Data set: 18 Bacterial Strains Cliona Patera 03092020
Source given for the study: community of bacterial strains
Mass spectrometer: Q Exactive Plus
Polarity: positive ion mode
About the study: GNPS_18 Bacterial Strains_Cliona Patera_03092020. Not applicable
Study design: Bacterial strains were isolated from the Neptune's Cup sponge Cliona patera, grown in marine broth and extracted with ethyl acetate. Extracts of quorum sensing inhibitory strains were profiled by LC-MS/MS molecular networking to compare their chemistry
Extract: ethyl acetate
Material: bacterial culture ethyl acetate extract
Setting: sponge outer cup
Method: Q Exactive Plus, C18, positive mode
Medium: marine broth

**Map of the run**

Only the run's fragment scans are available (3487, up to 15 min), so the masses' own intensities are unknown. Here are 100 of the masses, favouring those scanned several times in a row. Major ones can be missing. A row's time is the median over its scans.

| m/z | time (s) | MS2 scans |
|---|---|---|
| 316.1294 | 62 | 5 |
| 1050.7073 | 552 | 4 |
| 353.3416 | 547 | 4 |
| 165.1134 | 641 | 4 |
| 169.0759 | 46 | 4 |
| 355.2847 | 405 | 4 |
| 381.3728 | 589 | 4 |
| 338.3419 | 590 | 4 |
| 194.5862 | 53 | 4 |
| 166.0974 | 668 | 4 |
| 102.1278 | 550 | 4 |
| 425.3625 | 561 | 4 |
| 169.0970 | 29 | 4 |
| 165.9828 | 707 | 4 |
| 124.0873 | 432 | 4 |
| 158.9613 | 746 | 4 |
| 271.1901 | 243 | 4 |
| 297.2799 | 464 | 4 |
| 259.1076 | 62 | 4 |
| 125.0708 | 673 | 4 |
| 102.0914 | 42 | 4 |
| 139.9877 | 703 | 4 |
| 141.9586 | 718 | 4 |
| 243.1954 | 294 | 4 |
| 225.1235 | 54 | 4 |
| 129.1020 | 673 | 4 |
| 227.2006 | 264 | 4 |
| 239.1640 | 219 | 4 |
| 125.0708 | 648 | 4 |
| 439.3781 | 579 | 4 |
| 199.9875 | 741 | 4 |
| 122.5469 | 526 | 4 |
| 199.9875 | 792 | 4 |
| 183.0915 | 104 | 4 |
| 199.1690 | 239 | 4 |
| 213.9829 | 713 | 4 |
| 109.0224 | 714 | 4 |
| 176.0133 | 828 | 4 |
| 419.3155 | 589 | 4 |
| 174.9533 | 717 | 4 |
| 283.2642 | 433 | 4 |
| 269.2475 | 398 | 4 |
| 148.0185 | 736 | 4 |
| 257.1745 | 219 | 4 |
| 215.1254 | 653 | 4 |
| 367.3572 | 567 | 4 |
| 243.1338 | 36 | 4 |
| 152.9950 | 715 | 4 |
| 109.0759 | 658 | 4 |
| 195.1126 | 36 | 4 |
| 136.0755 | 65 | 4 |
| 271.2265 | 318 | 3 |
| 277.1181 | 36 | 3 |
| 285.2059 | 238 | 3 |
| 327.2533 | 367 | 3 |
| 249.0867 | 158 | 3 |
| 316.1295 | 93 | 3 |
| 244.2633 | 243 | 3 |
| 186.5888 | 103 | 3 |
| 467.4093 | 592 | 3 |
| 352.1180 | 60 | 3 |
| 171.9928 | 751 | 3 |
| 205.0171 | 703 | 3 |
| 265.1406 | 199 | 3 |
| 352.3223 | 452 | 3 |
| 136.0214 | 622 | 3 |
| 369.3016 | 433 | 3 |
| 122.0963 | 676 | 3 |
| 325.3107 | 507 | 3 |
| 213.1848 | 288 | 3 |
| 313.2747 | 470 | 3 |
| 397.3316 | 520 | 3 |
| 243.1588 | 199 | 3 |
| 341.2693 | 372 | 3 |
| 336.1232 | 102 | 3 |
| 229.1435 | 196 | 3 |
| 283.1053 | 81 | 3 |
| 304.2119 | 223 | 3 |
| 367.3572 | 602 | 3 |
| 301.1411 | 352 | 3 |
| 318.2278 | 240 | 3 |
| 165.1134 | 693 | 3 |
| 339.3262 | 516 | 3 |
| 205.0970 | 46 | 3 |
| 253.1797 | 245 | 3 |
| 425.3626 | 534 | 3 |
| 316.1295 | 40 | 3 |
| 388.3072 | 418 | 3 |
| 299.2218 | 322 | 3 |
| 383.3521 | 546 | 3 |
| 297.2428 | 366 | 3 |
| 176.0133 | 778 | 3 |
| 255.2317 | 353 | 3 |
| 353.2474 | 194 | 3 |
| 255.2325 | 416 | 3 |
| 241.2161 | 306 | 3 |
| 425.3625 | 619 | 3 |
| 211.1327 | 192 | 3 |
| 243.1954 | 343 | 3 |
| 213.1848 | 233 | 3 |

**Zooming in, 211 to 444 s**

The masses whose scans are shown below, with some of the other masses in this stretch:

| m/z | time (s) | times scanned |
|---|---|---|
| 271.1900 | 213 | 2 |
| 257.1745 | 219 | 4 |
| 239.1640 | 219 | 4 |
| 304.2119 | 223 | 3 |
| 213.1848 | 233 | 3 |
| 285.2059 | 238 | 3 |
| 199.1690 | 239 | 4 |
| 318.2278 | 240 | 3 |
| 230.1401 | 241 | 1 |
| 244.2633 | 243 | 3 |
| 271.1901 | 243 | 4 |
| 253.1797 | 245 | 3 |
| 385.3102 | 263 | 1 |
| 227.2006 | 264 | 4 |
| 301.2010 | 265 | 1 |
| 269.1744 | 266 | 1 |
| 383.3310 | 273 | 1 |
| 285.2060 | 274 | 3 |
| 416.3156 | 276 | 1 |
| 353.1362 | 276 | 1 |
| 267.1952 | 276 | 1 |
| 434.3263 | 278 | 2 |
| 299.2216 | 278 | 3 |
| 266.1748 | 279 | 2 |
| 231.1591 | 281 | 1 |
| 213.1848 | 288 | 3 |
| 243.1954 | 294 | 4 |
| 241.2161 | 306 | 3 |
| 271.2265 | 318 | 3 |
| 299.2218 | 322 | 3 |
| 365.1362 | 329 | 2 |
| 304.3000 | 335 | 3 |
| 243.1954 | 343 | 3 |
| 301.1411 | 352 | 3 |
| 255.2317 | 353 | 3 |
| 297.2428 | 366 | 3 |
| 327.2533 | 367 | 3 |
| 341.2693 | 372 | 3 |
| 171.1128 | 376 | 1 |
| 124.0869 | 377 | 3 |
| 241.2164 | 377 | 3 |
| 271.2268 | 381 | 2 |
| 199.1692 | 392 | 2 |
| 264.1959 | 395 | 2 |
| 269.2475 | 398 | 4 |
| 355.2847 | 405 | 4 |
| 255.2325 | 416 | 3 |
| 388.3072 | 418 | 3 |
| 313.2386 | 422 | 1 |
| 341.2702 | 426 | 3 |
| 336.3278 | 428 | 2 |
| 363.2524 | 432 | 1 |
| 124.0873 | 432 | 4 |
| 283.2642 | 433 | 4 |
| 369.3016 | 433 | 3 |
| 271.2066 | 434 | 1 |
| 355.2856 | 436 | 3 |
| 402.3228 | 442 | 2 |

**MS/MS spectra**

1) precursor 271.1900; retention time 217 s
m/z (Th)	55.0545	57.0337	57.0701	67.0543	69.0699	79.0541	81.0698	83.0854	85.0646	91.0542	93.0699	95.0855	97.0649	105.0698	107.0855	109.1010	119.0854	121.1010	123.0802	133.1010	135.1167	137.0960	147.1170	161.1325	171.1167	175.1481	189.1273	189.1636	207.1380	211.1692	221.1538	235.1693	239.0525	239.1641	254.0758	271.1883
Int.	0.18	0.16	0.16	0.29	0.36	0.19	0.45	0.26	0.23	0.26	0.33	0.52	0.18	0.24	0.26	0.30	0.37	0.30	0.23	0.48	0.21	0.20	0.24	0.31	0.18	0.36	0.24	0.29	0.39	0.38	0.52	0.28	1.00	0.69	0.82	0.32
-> Tentative composition C15H27O4+.
Annotated peaks:
  55.0545: C4H7+
  57.0337: C3H5O+
  57.0701: C4H9+
  67.0543: C5H7+
  69.0699: C5H9+
  79.0541: C6H7+
  81.0698: C6H9+
  83.0854: C6H11+
  85.0646: C5H9O+
  91.0542: C7H7+
  93.0699: C7H9+
  95.0855: C7H11+
  97.0649: C6H9O+
  105.0698: C8H9+
  107.0855: C8H11+
  109.1010: C8H13+
  119.0854: C9H11+
  121.1010: C9H13+
  123.0802: C8H11O+
  133.1010: C10H13+
  135.1167: C10H15+
  137.0960: C9H13O+
  147.1170: C11H15+
  161.1325: C12H17+
  171.1167: C13H15+
  175.1481: C13H19+
  189.1273: C13H17O+
  189.1636: C14H21+
  207.1380: C13H19O2+
  211.1692: C13H23O2+ (C2H4O2 lost)
  221.1538: C14H21O2+
  235.1693: C15H23O2+ (2 H2O lost)
  239.1641: C14H23O3+ (CH4O lost)
  271.1883: C15H27O4+ (precursor)

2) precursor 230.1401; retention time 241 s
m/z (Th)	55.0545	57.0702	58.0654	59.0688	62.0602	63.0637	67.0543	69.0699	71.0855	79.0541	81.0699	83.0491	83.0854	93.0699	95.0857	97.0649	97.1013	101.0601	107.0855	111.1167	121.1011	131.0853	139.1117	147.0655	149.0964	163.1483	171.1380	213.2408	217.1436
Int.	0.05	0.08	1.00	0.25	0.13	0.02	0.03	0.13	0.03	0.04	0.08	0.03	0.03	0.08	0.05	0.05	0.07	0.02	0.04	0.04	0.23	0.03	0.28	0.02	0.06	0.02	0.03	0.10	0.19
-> Tentative composition C12H16N5+. The call may need more than this one scan.
Annotated peaks:
  55.0545: C4H7+
  57.0702: C4H9+
  58.0654: C3H8N+
  69.0699: C5H9+
  81.0699: C6H9+
  93.0699: C7H9+
  95.0857: C7H11+
  97.1013: C7H13+
  121.1011: C9H13+

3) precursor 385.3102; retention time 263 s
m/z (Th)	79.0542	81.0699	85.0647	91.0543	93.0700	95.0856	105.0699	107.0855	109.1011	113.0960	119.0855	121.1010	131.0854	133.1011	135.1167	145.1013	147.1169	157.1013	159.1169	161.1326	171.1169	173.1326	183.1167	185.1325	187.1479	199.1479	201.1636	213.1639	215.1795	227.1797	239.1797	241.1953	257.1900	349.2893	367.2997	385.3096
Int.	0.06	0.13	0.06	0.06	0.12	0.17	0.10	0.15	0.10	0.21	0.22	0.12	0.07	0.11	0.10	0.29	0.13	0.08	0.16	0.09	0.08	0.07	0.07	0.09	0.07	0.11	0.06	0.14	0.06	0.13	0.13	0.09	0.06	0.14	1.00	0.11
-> The ion is C26H41O2+. Class: Steroids and steroid derivatives.
Annotated peaks:
  79.0542: C6H7+
  81.0699: C6H9+
  85.0647: C5H9O+
  91.0543: C7H7+
  93.0700: C7H9+
  95.0856: C7H11+
  105.0699: C8H9+
  107.0855: C8H11+
  109.1011: C8H13+
  113.0960: C7H13O+
  119.0855: C9H11+
  121.1010: C9H13+
  131.0854: C10H11+
  133.1011: C10H13+
  135.1167: C10H15+
  145.1013: C11H13+
  147.1169: C11H15+
  157.1013: C12H13+
  159.1169: C12H15+
  161.1326: C12H17+
  171.1169: C13H15+
  173.1326: C13H17+
  183.1167: C14H15+
  185.1325: C14H17+
  187.1479: C14H19+
  199.1479: C15H19+
  201.1636: C15H21+
  213.1639: C16H21+
  215.1795: C16H23+
  227.1797: C17H23+
  239.1797: C18H23+
  241.1953: C18H25+
  257.1900: C18H25O+
  349.2893: C26H37+ (2 H2O lost)
  367.2997: C26H39O+ (H2O lost)
  385.3096: C26H41O2+ (precursor)

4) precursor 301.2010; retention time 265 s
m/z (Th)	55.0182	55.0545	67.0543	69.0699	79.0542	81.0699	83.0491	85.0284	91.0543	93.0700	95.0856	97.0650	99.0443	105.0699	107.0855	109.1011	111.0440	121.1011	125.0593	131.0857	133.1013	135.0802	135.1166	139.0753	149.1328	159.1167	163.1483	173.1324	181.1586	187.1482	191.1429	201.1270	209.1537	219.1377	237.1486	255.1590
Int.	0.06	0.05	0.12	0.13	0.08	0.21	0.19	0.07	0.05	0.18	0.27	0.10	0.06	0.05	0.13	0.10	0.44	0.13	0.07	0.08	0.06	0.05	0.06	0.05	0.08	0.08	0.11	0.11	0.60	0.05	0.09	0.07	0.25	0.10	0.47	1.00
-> Likely formula C16H28O5 ([M+H]+, ion C16H29O5+).
Annotated peaks:
  55.0182: C3H3O+
  55.0545: C4H7+
  67.0543: C5H7+
  69.0699: C5H9+
  79.0542: C6H7+
  81.0699: C6H9+
  83.0491: C5H7O+
  85.0284: C4H5O2+
  91.0543: C7H7+
  93.0700: C7H9+
  95.0856: C7H11+
  97.0650: C6H9O+
  99.0443: C5H7O2+
  105.0699: C8H9+
  107.0855: C8H11+
  109.1011: C8H13+
  111.0440: C6H7O2+
  121.1011: C9H13+
  125.0593: C7H9O2+
  131.0857: C10H11+
  133.1013: C10H13+
  135.0802: C9H11O+
  135.1166: C10H15+
  139.0753: C8H11O2+
  149.1328: C11H17+
  159.1167: C12H15+
  163.1483: C12H19+
  173.1324: C13H17+
  181.1586: C12H21O+
  187.1482: C14H19+
  191.1429: C13H19O+
  201.1270: C14H17O+
  209.1537: C13H21O2+ (C3H8O3 lost)
  219.1377: C14H19O2+
  237.1486: C14H21O3+
  255.1590: C14H23O4+ (C2H6O lost)

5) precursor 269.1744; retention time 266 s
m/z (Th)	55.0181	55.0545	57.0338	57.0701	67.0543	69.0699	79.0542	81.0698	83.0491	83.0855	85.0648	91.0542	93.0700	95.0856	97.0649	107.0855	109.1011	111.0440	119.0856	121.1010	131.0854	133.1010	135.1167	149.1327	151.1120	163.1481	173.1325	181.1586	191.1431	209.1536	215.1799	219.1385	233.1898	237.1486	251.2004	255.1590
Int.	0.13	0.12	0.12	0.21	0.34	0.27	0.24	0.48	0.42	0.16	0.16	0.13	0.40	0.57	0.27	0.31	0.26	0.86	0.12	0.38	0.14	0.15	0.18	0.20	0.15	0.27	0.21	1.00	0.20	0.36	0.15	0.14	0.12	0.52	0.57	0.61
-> The ion is C15H25O4+.
Annotated peaks:
  55.0181: C3H3O+
  55.0545: C4H7+
  57.0338: C3H5O+
  57.0701: C4H9+
  67.0543: C5H7+
  69.0699: C5H9+
  79.0542: C6H7+
  81.0698: C6H9+
  83.0491: C5H7O+
  83.0855: C6H11+
  85.0648: C5H9O+
  91.0542: C7H7+
  93.0700: C7H9+
  95.0856: C7H11+
  97.0649: C6H9O+
  107.0855: C8H11+
  109.1011: C8H13+
  111.0440: C6H7O2+
  119.0856: C9H11+
  121.1010: C9H13+
  131.0854: C10H11+
  133.1010: C10H13+
  135.1167: C10H15+
  149.1327: C11H17+
  151.1120: C10H15O+
  163.1481: C12H19+
  173.1325: C13H17+
  181.1586: C12H21O+ (C3H4O3 lost)
  191.1431: C13H19O+ (C2H6O3 lost)
  209.1536: C13H21O2+ (C2H4O2 lost)
  219.1385: C14H19O2+
  237.1486: C14H21O3+ (CH4O lost)
  255.1590: C14H23O4+ (CH2 lost)

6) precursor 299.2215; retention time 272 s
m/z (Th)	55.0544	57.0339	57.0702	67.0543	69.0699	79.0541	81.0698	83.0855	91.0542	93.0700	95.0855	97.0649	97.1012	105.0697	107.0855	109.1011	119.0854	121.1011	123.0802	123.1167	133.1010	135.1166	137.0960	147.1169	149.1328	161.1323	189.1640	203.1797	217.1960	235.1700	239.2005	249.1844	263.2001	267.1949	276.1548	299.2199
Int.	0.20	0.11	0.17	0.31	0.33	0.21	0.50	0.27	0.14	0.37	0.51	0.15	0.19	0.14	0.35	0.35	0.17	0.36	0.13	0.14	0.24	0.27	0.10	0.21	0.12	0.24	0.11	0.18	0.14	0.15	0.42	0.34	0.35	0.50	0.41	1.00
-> Ion C17H31O4+; neutral C17H30O4, RDBE 3; structure open.
Annotated peaks:
  55.0544: C4H7+
  57.0339: C3H5O+
  57.0702: C4H9+
  67.0543: C5H7+
  69.0699: C5H9+
  79.0541: C6H7+
  81.0698: C6H9+
  83.0855: C6H11+
  91.0542: C7H7+
  93.0700: C7H9+
  95.0855: C7H11+
  97.0649: C6H9O+
  97.1012: C7H13+
  105.0697: C8H9+
  107.0855: C8H11+
  109.1011: C8H13+
  119.0854: C9H11+
  121.1011: C9H13+
  123.0802: C8H11O+
  123.1167: C9H15+
  133.1010: C10H13+
  135.1166: C10H15+
  137.0960: C9H13O+
  147.1169: C11H15+
  149.1328: C11H17+
  161.1323: C12H17+
  189.1640: C14H21+
  203.1797: C15H23+
  217.1960: C16H25+
  235.1700: C15H23O2+
  239.2005: C15H27O2+ (C2H4O2 lost)
  249.1844: C16H25O2+
  263.2001: C17H27O2+ (2 H2O lost)
  267.1949: C16H27O3+ (CH4O lost)
  299.2199: C17H31O4+ (precursor)

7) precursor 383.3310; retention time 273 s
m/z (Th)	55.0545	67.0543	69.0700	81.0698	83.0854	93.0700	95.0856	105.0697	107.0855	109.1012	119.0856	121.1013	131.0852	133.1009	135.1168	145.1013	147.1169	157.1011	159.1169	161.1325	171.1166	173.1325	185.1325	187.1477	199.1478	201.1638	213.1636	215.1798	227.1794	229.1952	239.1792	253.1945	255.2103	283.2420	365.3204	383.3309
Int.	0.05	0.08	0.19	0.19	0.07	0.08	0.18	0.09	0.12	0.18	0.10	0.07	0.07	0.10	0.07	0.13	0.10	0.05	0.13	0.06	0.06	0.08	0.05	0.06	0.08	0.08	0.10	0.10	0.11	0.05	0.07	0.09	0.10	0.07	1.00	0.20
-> The ion is C27H43O+. Class: Steroids and steroid derivatives.
Annotated peaks:
  55.0545: C4H7+
  67.0543: C5H7+
  69.0700: C5H9+
  81.0698: C6H9+
  83.0854: C6H11+
  93.0700: C7H9+
  95.0856: C7H11+
  105.0697: C8H9+
  107.0855: C8H11+
  109.1012: C8H13+
  119.0856: C9H11+
  121.1013: C9H13+
  131.0852: C10H11+
  133.1009: C10H13+
  135.1168: C10H15+
  145.1013: C11H13+
  147.1169: C11H15+
  157.1011: C12H13+
  159.1169: C12H15+
  161.1325: C12H17+
  171.1166: C13H15+
  173.1325: C13H17+
  185.1325: C14H17+
  187.1477: C14H19+
  199.1478: C15H19+
  201.1638: C15H21+
  213.1636: C16H21+
  215.1798: C16H23+
  227.1794: C17H23+
  229.1952: C17H25+
  239.1792: C18H23+
  253.1945: C19H25+
  255.2103: C19H27+
  283.2420: C21H31+
  365.3204: C27H41+ (H2O lost)
  383.3309: C27H43O+ (precursor)

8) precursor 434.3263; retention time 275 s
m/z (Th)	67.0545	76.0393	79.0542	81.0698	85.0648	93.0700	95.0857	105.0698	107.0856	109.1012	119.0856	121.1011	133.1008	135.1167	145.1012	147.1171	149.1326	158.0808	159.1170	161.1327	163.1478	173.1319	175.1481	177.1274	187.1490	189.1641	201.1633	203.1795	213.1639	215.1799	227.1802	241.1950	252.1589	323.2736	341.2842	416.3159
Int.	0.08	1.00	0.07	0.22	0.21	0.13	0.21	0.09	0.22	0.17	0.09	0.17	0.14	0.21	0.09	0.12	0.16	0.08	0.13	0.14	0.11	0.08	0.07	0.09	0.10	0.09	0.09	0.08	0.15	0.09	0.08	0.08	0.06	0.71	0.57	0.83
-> [M+H]+ of Glycolithocholic acid (C26H43NO4); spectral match. C1C(O)CCC2(C)C1CCC1C2CCC2(C)C(C(C)CCC(=O)NCC(=O)O)CCC12 Regioisomers cannot be ruled out by MS2. Belongs to Lipids and lipid-like molecules / Steroids and steroid derivatives.
Annotated peaks:
  76.0393: C2H6NO2+
  79.0542: C6H7+
  81.0698: C6H9+
  85.0648: C5H9O+
  93.0700: C7H9+
  95.0857: C7H11+
  105.0698: C8H9+
  107.0856: C8H11+
  109.1012: C8H13+
  119.0856: C9H11+
  121.1011: C9H13+
  133.1008: C10H13+
  135.1167: C10H15+
  145.1012: C11H13+
  147.1171: C11H15+
  149.1326: C11H17+
  158.0808: C7H12NO3+
  159.1170: C12H15+
  161.1327: C12H17+
  163.1478: C12H19+
  173.1319: C13H17+
  175.1481: C13H19+
  187.1490: C14H19+
  189.1641: C14H21+
  201.1633: C15H21+
  203.1795: C15H23+
  213.1639: C16H21+
  215.1799: C16H23+
  227.1802: C17H23+
  241.1950: C18H25+
  252.1589: C14H22NO3+
  323.2736: C24H35+
  341.2842: C24H37O+ (C2H7NO3 lost)
  416.3159: C26H42NO3+ (H2O lost)

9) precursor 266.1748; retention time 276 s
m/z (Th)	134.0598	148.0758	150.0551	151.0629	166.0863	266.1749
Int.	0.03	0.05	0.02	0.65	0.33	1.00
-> Likely formula C15H23NO3 ([M+H]+, ion C15H24NO3+). Class: Benzene and substituted derivatives.
Annotated peaks:
  134.0598: C8H8NO+
  148.0758: C9H10NO+
  151.0629: C8H9NO2+•
  166.0863: C9H12NO2+
  266.1749: C15H24NO3+ (precursor)
Candidates for C15H23NO3 [M+H]+, with the chance of each:
  2-butoxyethyl 4-(dimethylamino)benzoate, CCCCOCCOC(=O)c1ccc(N(C)C)cc1 (46%)
  6-hydroxyhexyl 4-(dimethylamino)benzoate, CN(C)c1ccc(C(=O)OCCCCCCO)cc1 (23%)
  not listed (31%)

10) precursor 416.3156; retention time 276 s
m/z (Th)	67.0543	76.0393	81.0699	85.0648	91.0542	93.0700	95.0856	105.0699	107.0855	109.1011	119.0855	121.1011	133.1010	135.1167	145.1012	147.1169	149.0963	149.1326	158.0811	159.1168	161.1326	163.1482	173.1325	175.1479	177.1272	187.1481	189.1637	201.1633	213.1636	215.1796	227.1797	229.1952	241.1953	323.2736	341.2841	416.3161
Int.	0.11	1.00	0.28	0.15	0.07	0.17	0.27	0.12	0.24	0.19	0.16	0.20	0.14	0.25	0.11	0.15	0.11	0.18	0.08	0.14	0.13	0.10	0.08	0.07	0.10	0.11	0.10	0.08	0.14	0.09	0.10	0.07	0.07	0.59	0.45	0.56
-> Appears at about the same time as scan 8, and together they fit one molecule, C26H43NO4, as [M+H]+ there and [M+H-H2O]+ here. The ion is then C26H42NO3+.
Annotated peaks:
  67.0543: C5H7+
  76.0393: C2H6NO2+
  81.0699: C6H9+
  85.0648: C5H9O+
  91.0542: C7H7+
  93.0700: C7H9+
  95.0856: C7H11+
  105.0699: C8H9+
  107.0855: C8H11+
  109.1011: C8H13+
  119.0855: C9H11+
  121.1011: C9H13+
  133.1010: C10H13+
  135.1167: C10H15+
  145.1012: C11H13+
  147.1169: C11H15+
  149.0963: C10H13O+
  149.1326: C11H17+
  158.0811: C7H12NO3+
  159.1168: C12H15+
  161.1326: C12H17+
  163.1482: C12H19+
  173.1325: C13H17+
  175.1479: C13H19+
  177.1272: C12H17O+
  187.1481: C14H19+
  189.1637: C14H21+
  201.1633: C15H21+
  213.1636: C16H21+
  215.1796: C16H23+
  227.1797: C17H23+
  229.1952: C17H25+
  241.1953: C18H25+
  323.2736: C24H35+ (C2H7NO3 lost)
  341.2841: C24H37O+ (C2H5NO2 lost)
  416.3161: C26H42NO3+ (precursor)

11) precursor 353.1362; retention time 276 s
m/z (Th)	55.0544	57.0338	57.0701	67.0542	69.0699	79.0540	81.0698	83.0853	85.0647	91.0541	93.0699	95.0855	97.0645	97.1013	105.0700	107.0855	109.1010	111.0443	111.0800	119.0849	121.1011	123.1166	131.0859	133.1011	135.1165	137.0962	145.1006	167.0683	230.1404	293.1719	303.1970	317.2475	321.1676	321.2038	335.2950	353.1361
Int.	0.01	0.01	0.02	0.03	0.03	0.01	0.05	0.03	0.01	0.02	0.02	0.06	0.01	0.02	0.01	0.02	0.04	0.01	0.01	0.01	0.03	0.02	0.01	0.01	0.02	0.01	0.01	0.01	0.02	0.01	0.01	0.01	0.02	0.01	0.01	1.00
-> Likely formula C19H22O5 ([M+Na]+, ion C19H22NaO5+).
Annotated peaks:
  55.0544: C4H7+
  57.0338: C3H5O+
  57.0701: C4H9+
  67.0542: C5H7+
  69.0699: C5H9+
  79.0540: C6H7+
  81.0698: C6H9+
  83.0853: C6H11+
  85.0647: C5H9O+
  91.0541: C7H7+
  93.0699: C7H9+
  95.0855: C7H11+
  97.0645: C6H9O+
  97.1013: C7H13+
  105.0700: C8H9+
  107.0855: C8H11+
  109.1010: C8H13+
  111.0443: C6H7O2+
  111.0800: C7H11O+
  119.0849: C9H11+
  121.1011: C9H13+
  123.1166: C9H15+
  131.0859: C10H11+
  133.1011: C10H13+
  135.1165: C10H15+
  137.0962: C9H13O+
  145.1006: C11H13+
  167.0683: C7H12NaO3+
  353.1361: C19H22NaO5+ (precursor)

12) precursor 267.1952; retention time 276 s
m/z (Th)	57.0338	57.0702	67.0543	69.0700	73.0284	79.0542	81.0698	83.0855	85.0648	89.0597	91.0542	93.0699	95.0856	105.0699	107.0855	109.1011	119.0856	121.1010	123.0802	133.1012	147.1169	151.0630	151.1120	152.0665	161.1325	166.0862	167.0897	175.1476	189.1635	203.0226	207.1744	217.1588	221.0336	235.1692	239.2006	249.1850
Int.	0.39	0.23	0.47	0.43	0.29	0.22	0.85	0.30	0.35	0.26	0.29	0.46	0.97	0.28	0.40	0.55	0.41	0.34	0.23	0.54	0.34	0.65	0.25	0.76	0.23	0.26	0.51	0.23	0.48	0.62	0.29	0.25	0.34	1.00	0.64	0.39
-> The ion is C16H27O3+.
Annotated peaks:
  57.0338: C3H5O+
  57.0702: C4H9+
  67.0543: C5H7+
  69.0700: C5H9+
  73.0284: C3H5O2+
  79.0542: C6H7+
  81.0698: C6H9+
  83.0855: C6H11+
  85.0648: C5H9O+
  91.0542: C7H7+
  93.0699: C7H9+
  95.0856: C7H11+
  105.0699: C8H9+
  107.0855: C8H11+
  109.1011: C8H13+
  119.0856: C9H11+
  121.1010: C9H13+
  123.0802: C8H11O+
  133.1012: C10H13+
  147.1169: C11H15+
  151.1120: C10H15O+
  161.1325: C12H17+
  175.1476: C13H19+ (C3H8O3 lost)
  189.1635: C14H21+ (C2H6O3 lost)
  207.1744: C14H23O+ (C2H4O2 lost)
  217.1588: C15H21O+
  235.1692: C15H23O2+ (CH4O lost)
  239.2006: C15H27O2+ (CO lost)
  249.1850: C16H25O2+ (H2O lost)

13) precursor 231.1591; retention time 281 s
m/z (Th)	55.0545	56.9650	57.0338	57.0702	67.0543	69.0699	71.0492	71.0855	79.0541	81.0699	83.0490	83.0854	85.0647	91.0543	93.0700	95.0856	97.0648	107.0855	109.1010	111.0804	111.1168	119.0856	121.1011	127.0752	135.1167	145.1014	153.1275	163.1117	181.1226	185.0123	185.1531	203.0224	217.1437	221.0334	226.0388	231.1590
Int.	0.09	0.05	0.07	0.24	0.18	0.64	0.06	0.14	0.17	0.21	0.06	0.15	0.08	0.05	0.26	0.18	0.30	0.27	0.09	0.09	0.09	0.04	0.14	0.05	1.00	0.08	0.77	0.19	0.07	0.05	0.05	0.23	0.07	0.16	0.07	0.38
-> The ion is C12H23O4+.
Annotated peaks:
  55.0545: C4H7+
  57.0338: C3H5O+
  57.0702: C4H9+
  67.0543: C5H7+
  69.0699: C5H9+
  71.0492: C4H7O+
  71.0855: C5H11+
  79.0541: C6H7+
  81.0699: C6H9+
  83.0490: C5H7O+
  83.0854: C6H11+
  85.0647: C5H9O+
  91.0543: C7H7+
  93.0700: C7H9+
  95.0856: C7H11+
  97.0648: C6H9O+
  107.0855: C8H11+
  109.1010: C8H13+
  111.0804: C7H11O+
  111.1168: C8H15+
  119.0856: C9H11+
  121.1011: C9H13+
  127.0752: C7H11O2+
  135.1167: C10H15+
  145.1014: C11H13+
  153.1275: C10H17O+ (C2H6O3 lost)
  163.1117: C11H15O+
  181.1226: C11H17O2+
  185.1531: C11H21O2+ (CH2O2 lost)
  217.1437: C11H21O4+ (CH2 lost)
  231.1590: C12H23O4+ (precursor)

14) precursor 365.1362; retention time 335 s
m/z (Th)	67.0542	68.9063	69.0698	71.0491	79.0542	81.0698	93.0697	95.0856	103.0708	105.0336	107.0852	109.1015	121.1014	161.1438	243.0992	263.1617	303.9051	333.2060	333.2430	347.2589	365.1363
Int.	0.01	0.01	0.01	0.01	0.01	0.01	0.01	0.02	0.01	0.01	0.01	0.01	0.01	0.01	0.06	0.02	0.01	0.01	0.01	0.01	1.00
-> Tentative composition C20H22NaO5+.
Annotated peaks:
  67.0542: C5H7+
  69.0698: C5H9+
  71.0491: C4H7O+
  79.0542: C6H7+
  81.0698: C6H9+
  93.0697: C7H9+
  95.0856: C7H11+
  105.0336: C7H5O+
  107.0852: C8H11+
  109.1015: C8H13+
  121.1014: C9H13+
  243.0992: C13H16NaO3+
  365.1363: C20H22NaO5+ (precursor)

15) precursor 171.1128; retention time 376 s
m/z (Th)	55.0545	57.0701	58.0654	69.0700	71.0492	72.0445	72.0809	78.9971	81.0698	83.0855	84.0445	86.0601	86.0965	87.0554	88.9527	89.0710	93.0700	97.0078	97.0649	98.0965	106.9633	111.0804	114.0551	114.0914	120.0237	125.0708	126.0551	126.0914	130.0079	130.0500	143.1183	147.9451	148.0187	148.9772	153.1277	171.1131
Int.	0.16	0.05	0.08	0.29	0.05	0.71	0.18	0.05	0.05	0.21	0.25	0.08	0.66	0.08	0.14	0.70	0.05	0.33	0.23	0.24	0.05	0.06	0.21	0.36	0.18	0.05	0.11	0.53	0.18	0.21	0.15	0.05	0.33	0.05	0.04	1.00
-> Likely formula C8H14N2O2 ([M+H]+, ion C8H15N2O2+).
Annotated peaks:
  55.0545: C4H7+
  57.0701: C4H9+
  58.0654: C3H8N+
  69.0700: C5H9+
  71.0492: C4H7O+
  72.0445: C3H6NO+ (C5H9NO lost)
  72.0809: C4H10N+ (C4H5NO2 lost)
  81.0698: C6H9+ (C2H6N2O2 lost)
  83.0855: C6H11+ (C2H4N2O2 lost)
  84.0445: C4H6NO+ (C4H9NO lost)
  86.0601: C4H8NO+ (C4H7NO lost)
  86.0965: C5H12N+ (C3H3NO2 lost)
  87.0554: C3H7N2O+ (C5H8O lost)
  89.0710: C3H9N2O+ (C5H6O lost)
  93.0700: C7H9+ (CH6N2O2 lost)
  97.0649: C6H9O+ (C2H6N2O lost)
  98.0965: C6H12N+ (C2H3NO2 lost)
  111.0804: C7H11O+ (CH4N2O lost)
  114.0551: C5H8NO2+ (C3H7N lost)
  114.0914: C6H12NO+ (C2H3NO lost)
  125.0708: C6H9N2O+ (C2H6O lost)
  126.0551: C6H8NO2+ (C2H7N lost)
  126.0914: C7H12NO+ (CH3NO lost)
  143.1183: C7H15N2O+ (CO lost)
  171.1131: C8H15N2O2+ (precursor)

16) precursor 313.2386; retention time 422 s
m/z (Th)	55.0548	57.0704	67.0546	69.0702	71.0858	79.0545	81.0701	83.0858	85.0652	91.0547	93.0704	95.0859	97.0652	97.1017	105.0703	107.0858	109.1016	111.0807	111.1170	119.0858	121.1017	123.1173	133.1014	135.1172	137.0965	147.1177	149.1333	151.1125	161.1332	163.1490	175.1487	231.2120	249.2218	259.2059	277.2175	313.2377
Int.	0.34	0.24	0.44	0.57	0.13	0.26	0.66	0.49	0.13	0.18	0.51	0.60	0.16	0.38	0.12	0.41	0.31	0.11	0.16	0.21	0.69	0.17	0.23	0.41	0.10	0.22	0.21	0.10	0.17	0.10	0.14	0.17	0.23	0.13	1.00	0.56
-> The ion is C18H33O4+.
Annotated peaks:
  55.0548: C4H7+
  57.0704: C4H9+
  67.0546: C5H7+
  69.0702: C5H9+
  71.0858: C5H11+
  79.0545: C6H7+
  81.0701: C6H9+
  83.0858: C6H11+
  85.0652: C5H9O+
  91.0547: C7H7+
  93.0704: C7H9+
  95.0859: C7H11+
  97.0652: C6H9O+
  97.1017: C7H13+
  105.0703: C8H9+
  107.0858: C8H11+
  109.1016: C8H13+
  111.0807: C7H11O+
  111.1170: C8H15+
  119.0858: C9H11+
  121.1017: C9H13+
  123.1173: C9H15+
  133.1014: C10H13+
  135.1172: C10H15+
  137.0965: C9H13O+
  147.1177: C11H15+
  149.1333: C11H17+
  151.1125: C10H15O+
  161.1332: C12H17+
  163.1490: C12H19+
  249.2218: C17H29O+ (CH2O2 + H2O lost)
  259.2059: C18H27O+ (3 H2O lost)
  313.2377: C18H33O4+ (precursor)

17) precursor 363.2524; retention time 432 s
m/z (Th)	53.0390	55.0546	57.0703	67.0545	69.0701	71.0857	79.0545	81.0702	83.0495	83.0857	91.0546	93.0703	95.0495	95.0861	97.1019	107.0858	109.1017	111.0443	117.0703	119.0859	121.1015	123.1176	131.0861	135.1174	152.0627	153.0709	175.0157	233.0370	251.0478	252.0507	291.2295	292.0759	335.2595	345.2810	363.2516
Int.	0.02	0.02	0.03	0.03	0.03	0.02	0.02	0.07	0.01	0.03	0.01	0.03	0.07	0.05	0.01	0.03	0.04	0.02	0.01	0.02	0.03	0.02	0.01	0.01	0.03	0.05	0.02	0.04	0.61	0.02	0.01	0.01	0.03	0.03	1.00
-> Tentative composition C22H35O4+. The call may need more than this one scan.

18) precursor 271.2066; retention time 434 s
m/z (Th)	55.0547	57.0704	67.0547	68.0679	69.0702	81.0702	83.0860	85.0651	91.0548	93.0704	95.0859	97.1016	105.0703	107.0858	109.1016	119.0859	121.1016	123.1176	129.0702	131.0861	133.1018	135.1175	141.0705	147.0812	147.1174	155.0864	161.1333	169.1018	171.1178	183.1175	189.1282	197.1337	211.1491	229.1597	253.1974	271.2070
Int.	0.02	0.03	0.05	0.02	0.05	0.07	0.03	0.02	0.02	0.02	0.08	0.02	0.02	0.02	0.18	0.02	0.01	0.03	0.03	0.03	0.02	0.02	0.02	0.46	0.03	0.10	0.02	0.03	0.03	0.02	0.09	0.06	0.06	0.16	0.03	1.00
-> Likely formula C19H26O ([M+H]+, ion C19H27O+).
Annotated peaks:
  57.0704: C4H9+
  67.0547: C5H7+
  69.0702: C5H9+
  81.0702: C6H9+
  83.0860: C6H11+
  91.0548: C7H7+
  95.0859: C7H11+
  97.1016: C7H13+
  107.0858: C8H11+
  109.1016: C8H13+
  119.0859: C9H11+
  123.1176: C9H15+
  129.0702: C10H9+
  131.0861: C10H11+
  133.1018: C10H13+
  147.0812: C10H11O+
  147.1174: C11H15+
  155.0864: C12H11+
  161.1333: C12H17+
  169.1018: C13H13+
  171.1178: C13H15+
  183.1175: C14H15+ (C5H12O lost)
  189.1282: C13H17O+ (C6H10 lost)
  211.1491: C16H19+ (C3H8O lost)
  271.2070: C19H27O+ (precursor)
Candidates for C19H26O [M+H]+, with the chance of each:
  CC(C)c1ccc2c(c1)C(=O)CC1C(C)CCCC21C (in silico) (18%)
  1,1,4a-trimethyl-7-propan-2-yl-3,4-dihydro-2H-fluoren-9-ol, CC(C)c1ccc2c(c1)C(O)=C1C(C)(C)CCCC12C (5%)
  not listed (77%)

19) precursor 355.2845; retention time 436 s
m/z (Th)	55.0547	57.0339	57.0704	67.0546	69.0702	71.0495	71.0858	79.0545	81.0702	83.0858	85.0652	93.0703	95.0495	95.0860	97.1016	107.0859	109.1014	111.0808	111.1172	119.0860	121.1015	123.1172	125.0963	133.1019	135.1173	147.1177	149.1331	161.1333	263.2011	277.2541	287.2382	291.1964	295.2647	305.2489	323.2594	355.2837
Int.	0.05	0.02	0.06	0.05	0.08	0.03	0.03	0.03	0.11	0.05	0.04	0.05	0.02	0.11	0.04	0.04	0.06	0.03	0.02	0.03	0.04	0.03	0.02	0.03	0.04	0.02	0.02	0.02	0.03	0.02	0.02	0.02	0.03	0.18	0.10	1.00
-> The ion is C21H39O4+.
Annotated peaks:
  55.0547: C4H7+
  57.0339: C3H5O+
  57.0704: C4H9+
  67.0546: C5H7+
  69.0702: C5H9+
  71.0495: C4H7O+
  71.0858: C5H11+
  79.0545: C6H7+
  81.0702: C6H9+
  83.0858: C6H11+
  85.0652: C5H9O+
  93.0703: C7H9+
  95.0495: C6H7O+
  95.0860: C7H11+
  97.1016: C7H13+
  107.0859: C8H11+
  109.1014: C8H13+
  111.0808: C7H11O+
  111.1172: C8H15+
  119.0860: C9H11+
  121.1015: C9H13+
  123.1172: C9H15+
  125.0963: C8H13O+
  133.1019: C10H13+
  135.1173: C10H15+
  147.1177: C11H15+
  149.1331: C11H17+
  161.1333: C12H17+
  355.2837: C21H39O4+ (precursor)

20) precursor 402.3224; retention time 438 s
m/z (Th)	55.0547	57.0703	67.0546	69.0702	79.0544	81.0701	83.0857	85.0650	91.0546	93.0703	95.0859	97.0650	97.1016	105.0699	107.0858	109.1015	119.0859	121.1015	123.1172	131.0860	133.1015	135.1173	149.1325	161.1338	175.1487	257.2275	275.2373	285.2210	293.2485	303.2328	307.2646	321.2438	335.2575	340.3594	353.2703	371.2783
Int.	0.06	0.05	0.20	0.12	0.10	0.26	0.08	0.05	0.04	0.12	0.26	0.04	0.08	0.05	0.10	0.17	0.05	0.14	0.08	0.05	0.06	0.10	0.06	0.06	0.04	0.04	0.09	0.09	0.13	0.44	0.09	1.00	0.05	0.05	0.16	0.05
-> Likely formula C22H40O5 ([M+NH4]+, ion C22H44NO5+).
Annotated peaks:
  55.0547: C4H7+
  57.0703: C4H9+
  67.0546: C5H7+
  69.0702: C5H9+
  79.0544: C6H7+
  81.0701: C6H9+
  83.0857: C6H11+
  85.0650: C5H9O+
  91.0546: C7H7+
  93.0703: C7H9+
  95.0859: C7H11+
  97.0650: C6H9O+
  97.1016: C7H13+
  105.0699: C8H9+
  107.0858: C8H11+
  109.1015: C8H13+
  119.0859: C9H11+
  121.1015: C9H13+
  123.1172: C9H15+
  131.0860: C10H11+
  133.1015: C10H13+
  135.1173: C10H15+
  149.1325: C11H17+
  275.2373: C19H31O+
  285.2210: C20H29O+
  293.2485: C19H33O2+
  303.2328: C20H31O2+
  335.2575: C21H35O3+
  371.2783: C21H39O5+ (CH5N lost)

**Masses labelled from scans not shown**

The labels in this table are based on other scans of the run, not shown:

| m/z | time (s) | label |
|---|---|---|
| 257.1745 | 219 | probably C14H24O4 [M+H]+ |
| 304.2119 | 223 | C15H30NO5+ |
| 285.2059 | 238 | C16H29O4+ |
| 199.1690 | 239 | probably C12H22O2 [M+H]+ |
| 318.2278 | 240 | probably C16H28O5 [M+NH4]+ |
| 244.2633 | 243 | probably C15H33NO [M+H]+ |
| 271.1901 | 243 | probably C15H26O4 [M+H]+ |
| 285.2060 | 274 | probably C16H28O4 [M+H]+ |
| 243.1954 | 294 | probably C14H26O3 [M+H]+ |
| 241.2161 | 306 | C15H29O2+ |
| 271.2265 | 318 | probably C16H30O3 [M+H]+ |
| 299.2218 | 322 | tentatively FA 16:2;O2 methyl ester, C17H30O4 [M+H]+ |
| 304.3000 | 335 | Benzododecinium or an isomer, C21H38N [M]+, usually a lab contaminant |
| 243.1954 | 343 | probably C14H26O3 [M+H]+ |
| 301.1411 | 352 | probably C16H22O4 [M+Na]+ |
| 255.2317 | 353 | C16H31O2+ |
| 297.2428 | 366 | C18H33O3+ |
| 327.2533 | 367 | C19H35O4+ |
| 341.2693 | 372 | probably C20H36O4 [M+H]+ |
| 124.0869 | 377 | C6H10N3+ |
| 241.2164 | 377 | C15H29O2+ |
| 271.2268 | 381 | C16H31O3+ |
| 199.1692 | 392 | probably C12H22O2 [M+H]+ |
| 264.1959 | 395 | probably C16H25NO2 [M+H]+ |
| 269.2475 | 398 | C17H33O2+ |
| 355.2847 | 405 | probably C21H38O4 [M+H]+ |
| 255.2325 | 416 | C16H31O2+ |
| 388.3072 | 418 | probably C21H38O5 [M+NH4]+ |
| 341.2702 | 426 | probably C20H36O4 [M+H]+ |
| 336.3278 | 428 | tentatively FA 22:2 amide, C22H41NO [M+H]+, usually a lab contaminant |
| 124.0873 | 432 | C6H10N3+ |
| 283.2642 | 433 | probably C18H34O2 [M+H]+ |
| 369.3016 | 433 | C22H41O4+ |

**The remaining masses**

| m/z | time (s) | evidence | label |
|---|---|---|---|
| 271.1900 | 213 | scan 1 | tentatively C15H27O4+ |
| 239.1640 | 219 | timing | probably [M+H-H2O]+ of the molecule that gives 257.1745 (C14H24O4) |
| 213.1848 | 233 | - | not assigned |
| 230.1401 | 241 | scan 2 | tentatively C12H16N5+ |
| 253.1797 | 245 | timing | probably [M+H-H2O]+ of the molecule that gives 271.1901 (C15H26O4) |
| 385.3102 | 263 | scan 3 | C26H41O2+ |
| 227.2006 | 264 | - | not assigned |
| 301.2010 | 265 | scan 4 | probably C16H28O5 [M+H]+ |
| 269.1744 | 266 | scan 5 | C15H25O4+ |
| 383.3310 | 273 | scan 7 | C27H43O+ |
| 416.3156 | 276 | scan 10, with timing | probably [M+H-H2O]+ of the molecule that gives 434.3263 (putatively Glycolithocholic acid) |
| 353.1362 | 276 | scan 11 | probably C19H22O5 [M+Na]+ |
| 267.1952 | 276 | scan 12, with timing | probably [M+H-H2O]+ of the molecule that gives 285.2060 (C16H28O4) |
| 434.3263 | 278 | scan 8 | putatively Glycolithocholic acid, C26H43NO4 [M+H]+ |
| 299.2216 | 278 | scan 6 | C17H31O4+ |
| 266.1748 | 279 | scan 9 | probably C15H23NO3 [M+H]+ |
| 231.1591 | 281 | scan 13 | C12H23O4+ |
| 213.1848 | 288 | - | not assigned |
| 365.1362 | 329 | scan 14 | tentatively C20H22NaO5+ |
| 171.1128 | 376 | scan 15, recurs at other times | probably C8H14N2O2 [M+H]+ (perhaps background, or a peak's tail) |
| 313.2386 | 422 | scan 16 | C18H33O4+ |
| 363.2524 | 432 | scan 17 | tentatively C22H35O4+ |
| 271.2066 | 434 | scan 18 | probably C19H26O [M+H]+ |
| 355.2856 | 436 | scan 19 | C21H39O4+ |
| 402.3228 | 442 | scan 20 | probably C22H40O5 [M+NH4]+ |

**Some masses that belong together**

- At 219 s, 2 masses probably come from one molecule, C14H24O4: 257.1745 [M+H]+ and 239.1640 [M+H-H2O]+.
- At 243 s, 2 masses probably come from one molecule, C15H26O4: 271.1901 [M+H]+ and 253.1797 [M+H-H2O]+.
- At 274 s, 2 masses probably come from one molecule, C16H28O4: 285.2060 [M+H]+ and 267.1952 [M+H-H2O]+.
- At 278 s, 2 masses probably come from one molecule, putatively Glycolithocholic acid (C26H43NO4): 434.3263 [M+H]+ and 416.3156 [M+H-H2O]+.